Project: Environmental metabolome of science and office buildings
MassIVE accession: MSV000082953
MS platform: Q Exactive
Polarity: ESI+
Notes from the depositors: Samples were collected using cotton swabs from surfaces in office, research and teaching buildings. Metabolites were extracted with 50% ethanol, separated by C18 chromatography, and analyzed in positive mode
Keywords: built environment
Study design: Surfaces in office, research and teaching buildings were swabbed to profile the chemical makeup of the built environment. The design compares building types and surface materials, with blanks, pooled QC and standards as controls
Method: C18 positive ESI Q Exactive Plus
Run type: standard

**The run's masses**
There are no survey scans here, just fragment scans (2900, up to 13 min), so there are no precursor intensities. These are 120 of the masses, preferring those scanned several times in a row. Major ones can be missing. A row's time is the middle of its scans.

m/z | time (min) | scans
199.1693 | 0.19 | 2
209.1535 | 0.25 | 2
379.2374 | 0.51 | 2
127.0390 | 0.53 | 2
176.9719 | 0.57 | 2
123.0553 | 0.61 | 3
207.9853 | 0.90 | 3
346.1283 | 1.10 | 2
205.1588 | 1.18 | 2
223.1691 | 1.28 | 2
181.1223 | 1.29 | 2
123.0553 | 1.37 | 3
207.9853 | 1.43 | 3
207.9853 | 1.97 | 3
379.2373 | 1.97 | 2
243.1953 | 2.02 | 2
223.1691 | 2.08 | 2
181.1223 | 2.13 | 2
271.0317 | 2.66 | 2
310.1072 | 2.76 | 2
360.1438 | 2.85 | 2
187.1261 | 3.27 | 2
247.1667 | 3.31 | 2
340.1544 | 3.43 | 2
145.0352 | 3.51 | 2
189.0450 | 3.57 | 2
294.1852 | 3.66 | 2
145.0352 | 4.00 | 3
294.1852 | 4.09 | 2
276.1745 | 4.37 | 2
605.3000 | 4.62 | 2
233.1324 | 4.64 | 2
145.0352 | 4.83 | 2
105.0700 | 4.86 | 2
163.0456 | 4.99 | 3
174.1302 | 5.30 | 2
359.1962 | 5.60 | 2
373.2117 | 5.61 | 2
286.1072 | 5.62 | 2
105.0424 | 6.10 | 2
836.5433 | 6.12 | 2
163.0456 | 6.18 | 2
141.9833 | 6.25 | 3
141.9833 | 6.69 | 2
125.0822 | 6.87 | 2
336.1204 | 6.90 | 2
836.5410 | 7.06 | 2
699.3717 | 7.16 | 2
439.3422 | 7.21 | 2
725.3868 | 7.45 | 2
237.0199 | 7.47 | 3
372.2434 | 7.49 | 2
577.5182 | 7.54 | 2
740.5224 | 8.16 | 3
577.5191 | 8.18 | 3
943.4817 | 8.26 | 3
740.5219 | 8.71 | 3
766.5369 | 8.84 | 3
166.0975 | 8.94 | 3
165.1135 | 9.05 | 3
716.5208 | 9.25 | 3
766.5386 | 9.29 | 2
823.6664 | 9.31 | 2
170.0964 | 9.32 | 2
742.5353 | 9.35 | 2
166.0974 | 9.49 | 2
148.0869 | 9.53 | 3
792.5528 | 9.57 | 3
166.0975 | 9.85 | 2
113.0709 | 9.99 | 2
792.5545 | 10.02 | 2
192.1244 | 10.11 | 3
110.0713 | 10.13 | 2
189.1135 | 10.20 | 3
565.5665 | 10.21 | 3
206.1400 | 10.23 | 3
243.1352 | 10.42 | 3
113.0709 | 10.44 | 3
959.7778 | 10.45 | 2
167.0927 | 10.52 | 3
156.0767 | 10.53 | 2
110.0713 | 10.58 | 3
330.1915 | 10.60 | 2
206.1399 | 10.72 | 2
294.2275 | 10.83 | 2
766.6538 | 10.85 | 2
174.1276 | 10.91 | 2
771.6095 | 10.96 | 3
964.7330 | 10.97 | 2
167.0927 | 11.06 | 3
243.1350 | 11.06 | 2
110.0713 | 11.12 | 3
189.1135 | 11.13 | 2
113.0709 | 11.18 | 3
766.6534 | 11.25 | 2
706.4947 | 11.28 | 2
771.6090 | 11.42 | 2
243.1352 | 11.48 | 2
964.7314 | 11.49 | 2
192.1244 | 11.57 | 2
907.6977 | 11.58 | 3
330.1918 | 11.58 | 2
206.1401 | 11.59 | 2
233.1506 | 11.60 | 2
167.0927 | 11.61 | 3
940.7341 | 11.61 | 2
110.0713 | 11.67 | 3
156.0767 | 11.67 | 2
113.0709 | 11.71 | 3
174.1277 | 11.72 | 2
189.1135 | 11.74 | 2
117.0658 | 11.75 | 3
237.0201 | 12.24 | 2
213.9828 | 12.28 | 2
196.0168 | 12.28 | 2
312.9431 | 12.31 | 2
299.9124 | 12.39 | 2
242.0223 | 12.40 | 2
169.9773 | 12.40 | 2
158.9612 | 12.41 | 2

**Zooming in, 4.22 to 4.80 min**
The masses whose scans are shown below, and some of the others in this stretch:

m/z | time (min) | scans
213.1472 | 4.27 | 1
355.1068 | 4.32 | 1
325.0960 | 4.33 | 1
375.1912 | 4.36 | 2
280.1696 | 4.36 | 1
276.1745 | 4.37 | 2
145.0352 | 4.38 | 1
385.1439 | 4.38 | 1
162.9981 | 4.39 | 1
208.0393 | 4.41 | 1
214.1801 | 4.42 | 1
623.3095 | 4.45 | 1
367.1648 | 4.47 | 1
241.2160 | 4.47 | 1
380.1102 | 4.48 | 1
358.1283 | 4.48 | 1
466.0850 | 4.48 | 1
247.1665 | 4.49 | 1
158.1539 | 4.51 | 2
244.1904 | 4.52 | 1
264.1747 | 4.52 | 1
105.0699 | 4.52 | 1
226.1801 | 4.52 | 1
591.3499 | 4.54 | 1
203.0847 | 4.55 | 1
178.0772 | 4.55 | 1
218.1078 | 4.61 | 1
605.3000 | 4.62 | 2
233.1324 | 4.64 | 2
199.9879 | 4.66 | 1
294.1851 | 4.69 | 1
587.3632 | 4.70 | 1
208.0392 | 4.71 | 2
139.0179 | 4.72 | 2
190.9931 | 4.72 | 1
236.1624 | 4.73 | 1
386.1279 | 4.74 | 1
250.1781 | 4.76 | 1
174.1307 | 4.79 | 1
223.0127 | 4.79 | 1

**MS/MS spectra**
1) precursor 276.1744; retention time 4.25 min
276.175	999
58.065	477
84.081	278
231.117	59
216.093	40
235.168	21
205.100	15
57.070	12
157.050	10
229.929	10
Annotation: Tentatively cyclobenzaprine, CN(C)CCC=C1c2ccccc2C=Cc2ccccc21 (C20H21N, [M+H]+). Estimated probability 0.54. Class: Dibenzocycloheptenes.
Peaks:
276.175 = C20H22N+ (precursor)
231.117 = C18H15+ (loss of C2H7N)
84.081 = C5H10N+ (loss of C15H12)
58.065 = C3H8N+
Candidates, with the chance of each:
cyclobenzaprine, CN(C)CCC=C1c2ccccc2C=Cc2ccccc21 as [M+H]+: 54%
E-10-Hydroxyamitriptyline, CN(C)CCC=C1c2ccccc2CC(O)c2ccccc21 as [M+H-H2O]+: 12%
something else: 34%

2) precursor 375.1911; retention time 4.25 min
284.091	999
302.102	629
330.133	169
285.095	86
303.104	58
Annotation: Best ion formula, uncertain: C20H27N2O5+. Some main peaks are unassigned, so the spectrum may be mixed.

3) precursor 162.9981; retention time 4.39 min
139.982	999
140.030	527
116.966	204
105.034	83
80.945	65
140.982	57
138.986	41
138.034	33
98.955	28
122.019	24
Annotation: Likely inorganic or metal-containing ion. Estimated probability 0.80.

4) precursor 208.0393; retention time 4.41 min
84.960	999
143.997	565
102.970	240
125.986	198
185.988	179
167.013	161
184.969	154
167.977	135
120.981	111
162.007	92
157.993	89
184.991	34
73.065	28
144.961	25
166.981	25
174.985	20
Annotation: Likely calcium adduct ion: CaC7H10N3O2+. Estimated probability 0.63.

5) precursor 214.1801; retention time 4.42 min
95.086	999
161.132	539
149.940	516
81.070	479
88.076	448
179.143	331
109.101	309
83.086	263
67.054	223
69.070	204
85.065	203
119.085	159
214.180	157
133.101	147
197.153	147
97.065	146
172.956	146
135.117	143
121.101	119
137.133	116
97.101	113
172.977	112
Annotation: Ion formula C12H24NO2+; adduct and structure open. Estimated probability 1.00.
Peaks:
214.180 = C12H24NO2+ (precursor)
197.153 = C12H21O2+ (loss of NH3)
179.143 = C12H19O+ (loss of H2O + NH3)
161.132 = C12H17+ (loss of 2 H2O + NH3)
137.133 = C10H17+ (loss of C2H7NO2)
135.117 = C10H15+
133.101 = C10H13+
121.101 = C9H13+
119.085 = C9H11+
109.101 = C8H13+ (loss of C4H11NO2)
97.101 = C7H13+ (loss of C5H11NO2)
97.065 = C6H9O+ (loss of C6H15NO)
95.086 = C7H11+ (loss of C5H13NO2)
85.065 = C5H9O+ (loss of C7H15NO)
83.086 = C6H11+ (loss of C6H13NO2)
81.070 = C6H9+ (loss of C6H15NO2)
69.070 = C5H9+ (loss of C7H15NO2)
67.054 = C5H7+ (loss of C7H17NO2)

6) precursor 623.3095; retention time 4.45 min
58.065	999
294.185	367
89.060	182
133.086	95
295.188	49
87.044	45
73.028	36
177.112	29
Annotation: Fragments with one fitting formula: 133.086 C6H13O3+, 89.060 C4H9O2+, 58.065 C3H8N+. Often a marker: 89.060 (polyethylene glycol unit); isomers are possible.

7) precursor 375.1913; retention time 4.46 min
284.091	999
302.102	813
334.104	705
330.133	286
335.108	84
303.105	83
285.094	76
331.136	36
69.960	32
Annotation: Best ion formula, uncertain: C20H27N2O5+. Some main peaks are unassigned, so the spectrum may be mixed.

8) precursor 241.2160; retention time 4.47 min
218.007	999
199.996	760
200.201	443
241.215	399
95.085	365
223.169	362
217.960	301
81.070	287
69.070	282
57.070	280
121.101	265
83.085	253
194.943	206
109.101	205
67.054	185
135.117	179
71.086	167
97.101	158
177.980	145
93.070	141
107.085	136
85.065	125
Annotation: Likely formula C15H28O2 ([M+H]+, ion C15H29O2+).

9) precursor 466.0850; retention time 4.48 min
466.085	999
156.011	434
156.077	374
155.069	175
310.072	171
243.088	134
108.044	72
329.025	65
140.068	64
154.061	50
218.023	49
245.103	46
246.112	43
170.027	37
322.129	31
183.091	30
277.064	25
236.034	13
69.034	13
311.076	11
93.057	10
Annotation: Tentatively COc1cc(NS(=O)(=O)c2ccc(NS(=O)(=O)c3ccc(N)cc3)cc2)nc(OC)n1 (C18H19N5O6S2, [M+H]+). Estimated probability 0.63.
Peaks:
466.085 = C18H20N5O6S2+ (precursor)
329.025 = C12H13N2O5S2+ (loss of C6H7N3O)
322.129 = C17H16N5O2+ (loss of CH4O4S2)
310.072 = C12H14N4O4S+•
246.112 = C14H16NO3+
245.103 = C12H13N4O2+
170.027 = C7H8NO2S+
156.077 = C6H10N3O2+
156.011 = C6H6NO2S+
155.069 = C6H9N3O2+•
154.061 = C6H8N3O2+
108.044 = C6H6NO+
Candidates for C18H19N5O6S2 [M+H]+, with the chance of each:
COc1cc(NS(=O)(=O)c2ccc(NS(=O)(=O)c3ccc(N)cc3)cc2)nc(OC)n1: 63%
COc1ncnc(NS(=O)(=O)c2ccc(NS(=O)(=O)c3ccc(N)cc3)cc2)c1OC: 8%
something else: 29%

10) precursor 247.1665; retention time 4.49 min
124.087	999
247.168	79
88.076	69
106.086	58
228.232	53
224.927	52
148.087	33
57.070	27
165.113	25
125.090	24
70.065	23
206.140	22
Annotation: Ion formula C12H19N6+; adduct and structure open. Estimated probability 0.97.
Peaks:
247.168 = C12H19N6+ (precursor)
124.087 = C6H10N3+ (loss of C6H9N3)

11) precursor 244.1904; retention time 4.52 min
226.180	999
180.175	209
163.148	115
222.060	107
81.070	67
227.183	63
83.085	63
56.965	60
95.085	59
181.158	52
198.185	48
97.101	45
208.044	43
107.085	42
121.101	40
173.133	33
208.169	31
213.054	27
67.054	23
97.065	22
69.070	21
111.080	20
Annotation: Likely formula C13H25NO3 ([M+H]+, ion C13H26NO3+). Estimated probability 0.97.
Peaks:
226.180 = C13H24NO2+ (loss of H2O)
198.185 = C12H24NO+ (loss of CH2O2)
181.158 = C12H21O+ (loss of CH5NO2)
180.175 = C12H22N+ (loss of CH2O2 + H2O)
163.148 = C12H19+
107.085 = C8H11+
97.101 = C7H13+ (loss of C6H13NO3)
95.085 = C7H11+ (loss of C6H15NO3)
83.085 = C6H11+ (loss of C7H15NO3)
81.070 = C6H9+ (loss of C7H17NO3)
Candidates for C13H25NO3 [M+H]+, with the chance of each:
13-amino-13-oxotridecanoic acid, NC(=O)CCCCCCCCCCCC(=O)O (in silico): 21%
something else: 79%

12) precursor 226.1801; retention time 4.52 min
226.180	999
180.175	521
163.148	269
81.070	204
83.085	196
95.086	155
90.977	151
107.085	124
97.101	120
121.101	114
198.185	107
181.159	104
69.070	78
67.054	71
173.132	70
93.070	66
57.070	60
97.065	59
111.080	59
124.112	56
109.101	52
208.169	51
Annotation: Ion formula C13H24NO2+; adduct and structure open. Estimated probability 1.00.
Peaks:
226.180 = C13H24NO2+ (precursor)
208.169 = C13H22NO+ (loss of H2O)
198.185 = C12H24NO+ (loss of CO)
181.159 = C12H21O+ (loss of CH3NO)
180.175 = C12H22N+ (loss of CH2O2)
173.132 = C13H17+ (loss of 2 H2O + NH3)
163.148 = C12H19+ (loss of CH5NO2)
124.112 = C8H14N+ (loss of C5H10O2)
121.101 = C9H13+ (loss of C4H11NO2)
111.080 = C7H11O+ (loss of C6H13NO)
109.101 = C8H13+ (loss of C5H11NO2)
107.085 = C8H11+ (loss of C5H13NO2)
97.101 = C7H13+ (loss of C6H11NO2)
97.065 = C6H9O+ (loss of C7H15NO)
95.086 = C7H11+ (loss of C6H13NO2)
93.070 = C7H9+ (loss of C6H15NO2)
83.085 = C6H11+ (loss of C7H13NO2)
81.070 = C6H9+ (loss of C7H15NO2)
69.070 = C5H9+ (loss of C8H15NO2)
67.054 = C5H7+ (loss of C8H17NO2)
57.070 = C4H9+ (loss of C9H15NO2)

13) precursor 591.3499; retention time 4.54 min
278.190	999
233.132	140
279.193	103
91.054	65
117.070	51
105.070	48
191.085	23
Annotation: Fragments with one fitting formula: 117.070 C9H9+, 91.054 C7H7+.

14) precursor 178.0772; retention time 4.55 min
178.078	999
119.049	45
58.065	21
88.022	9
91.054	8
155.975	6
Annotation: No confident match or formula.

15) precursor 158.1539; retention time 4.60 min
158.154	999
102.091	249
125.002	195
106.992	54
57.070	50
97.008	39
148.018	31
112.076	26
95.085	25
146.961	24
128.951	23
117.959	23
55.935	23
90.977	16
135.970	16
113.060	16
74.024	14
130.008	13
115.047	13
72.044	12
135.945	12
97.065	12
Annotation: Ion formula C9H20NO+; adduct and structure open.

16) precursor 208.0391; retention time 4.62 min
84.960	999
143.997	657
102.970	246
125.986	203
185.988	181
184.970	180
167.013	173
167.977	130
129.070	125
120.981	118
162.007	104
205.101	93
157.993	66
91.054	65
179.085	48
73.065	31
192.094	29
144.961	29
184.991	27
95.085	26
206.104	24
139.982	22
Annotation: Likely calcium adduct ion: CaC7H10N3O2+. Estimated probability 0.63.

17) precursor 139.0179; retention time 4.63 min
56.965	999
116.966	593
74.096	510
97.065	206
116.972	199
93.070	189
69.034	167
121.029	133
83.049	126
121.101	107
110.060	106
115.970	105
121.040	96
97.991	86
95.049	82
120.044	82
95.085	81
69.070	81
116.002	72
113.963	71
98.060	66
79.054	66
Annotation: Likely calcium adduct ion: CaC4H7N2O+. Estimated probability 0.55.

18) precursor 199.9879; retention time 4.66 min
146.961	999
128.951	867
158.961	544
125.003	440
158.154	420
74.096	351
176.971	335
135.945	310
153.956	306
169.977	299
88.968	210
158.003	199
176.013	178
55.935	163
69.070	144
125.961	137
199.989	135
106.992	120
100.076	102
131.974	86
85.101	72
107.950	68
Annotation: Likely iron adduct ion: FeC5H8N2O3+. Estimated probability 0.95.

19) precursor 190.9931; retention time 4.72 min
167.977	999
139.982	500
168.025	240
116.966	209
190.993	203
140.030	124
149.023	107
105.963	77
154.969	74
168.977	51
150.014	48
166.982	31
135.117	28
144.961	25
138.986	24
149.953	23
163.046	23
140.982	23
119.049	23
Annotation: Likely inorganic or metal-containing ion. Estimated probability 0.80.

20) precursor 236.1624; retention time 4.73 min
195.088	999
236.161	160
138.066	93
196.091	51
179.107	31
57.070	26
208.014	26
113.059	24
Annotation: Ion formula C12H23NNaO2+; adduct and structure open. Another ion of the same compound would help confirm this. Some main peaks are unassigned, so the spectrum may be mixed.

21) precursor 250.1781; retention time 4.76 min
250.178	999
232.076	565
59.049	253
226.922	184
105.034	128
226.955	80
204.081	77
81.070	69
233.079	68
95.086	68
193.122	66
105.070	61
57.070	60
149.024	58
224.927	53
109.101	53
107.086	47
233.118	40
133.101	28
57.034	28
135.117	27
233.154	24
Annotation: Ion formula C13H25NNaO2+; adduct and structure open. Another ion of the same compound would help confirm this.

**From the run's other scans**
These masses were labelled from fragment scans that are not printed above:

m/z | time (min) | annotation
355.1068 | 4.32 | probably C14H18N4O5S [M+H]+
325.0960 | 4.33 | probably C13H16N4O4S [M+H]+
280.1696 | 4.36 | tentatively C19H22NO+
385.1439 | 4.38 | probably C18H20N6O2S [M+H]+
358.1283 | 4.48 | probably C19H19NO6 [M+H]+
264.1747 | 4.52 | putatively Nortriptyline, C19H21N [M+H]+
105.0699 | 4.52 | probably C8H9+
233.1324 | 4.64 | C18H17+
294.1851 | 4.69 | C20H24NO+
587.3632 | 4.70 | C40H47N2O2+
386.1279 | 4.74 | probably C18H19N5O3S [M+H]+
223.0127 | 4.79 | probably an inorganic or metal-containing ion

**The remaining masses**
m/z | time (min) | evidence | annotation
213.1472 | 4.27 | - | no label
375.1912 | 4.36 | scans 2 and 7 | tentatively C20H27N2O5+ (the spectrum may be mixed)
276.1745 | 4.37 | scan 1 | tentatively cyclobenzaprine, C20H21N [M+H]+
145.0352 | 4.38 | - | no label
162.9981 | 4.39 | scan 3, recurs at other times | probably an inorganic or metal-containing ion (perhaps background, or a peak's tail)
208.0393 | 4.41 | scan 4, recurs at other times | probably a calcium adduct ion (perhaps background, or a peak's tail)
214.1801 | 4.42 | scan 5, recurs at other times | C12H24NO2+ (perhaps background, or a peak's tail)
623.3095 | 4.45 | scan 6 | no label
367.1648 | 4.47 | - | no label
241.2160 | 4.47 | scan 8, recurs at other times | probably C15H28O2 [M+H]+ (perhaps background, or a peak's tail)
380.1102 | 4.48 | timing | probably [M+Na]+ of the molecule that gives 358.1283 (C19H19NO6)
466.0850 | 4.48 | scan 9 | tentatively COc1cc(NS(=O)(=O)c2ccc(NS(=O)(=O)c3ccc(N)cc3)cc2)nc(OC)n1, C18H19N5O6S2 [M+H]+, often an added standard
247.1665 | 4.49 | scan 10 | C12H19N6+
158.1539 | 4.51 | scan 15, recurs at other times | probably C9H20NO+ (perhaps background, or a peak's tail)
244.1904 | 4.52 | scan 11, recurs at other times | probably C13H25NO3 [M+H]+ (perhaps background, or a peak's tail)
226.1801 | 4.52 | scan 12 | C13H24NO2+
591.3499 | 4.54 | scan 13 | no label
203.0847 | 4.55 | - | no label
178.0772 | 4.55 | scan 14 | no label
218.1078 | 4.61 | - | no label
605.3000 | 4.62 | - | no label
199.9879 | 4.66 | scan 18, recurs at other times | probably an iron adduct ion (perhaps background, or a peak's tail)
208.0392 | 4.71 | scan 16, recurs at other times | probably a calcium adduct ion (perhaps background, or a peak's tail)
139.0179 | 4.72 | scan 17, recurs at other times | probably a calcium adduct ion (perhaps background, or a peak's tail)
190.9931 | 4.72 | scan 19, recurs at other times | probably an inorganic or metal-containing ion (perhaps background, or a peak's tail)
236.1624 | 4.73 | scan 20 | probably C12H23NNaO2+ (the spectrum may be mixed)
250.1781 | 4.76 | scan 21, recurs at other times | probably C13H25NNaO2+ (perhaps background, or a peak's tail)
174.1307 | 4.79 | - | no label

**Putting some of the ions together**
- At 4.48 min, 2 masses probably come from one molecule, C19H19NO6: 358.1283 [M+H]+ and 380.1102 [M+Na]+.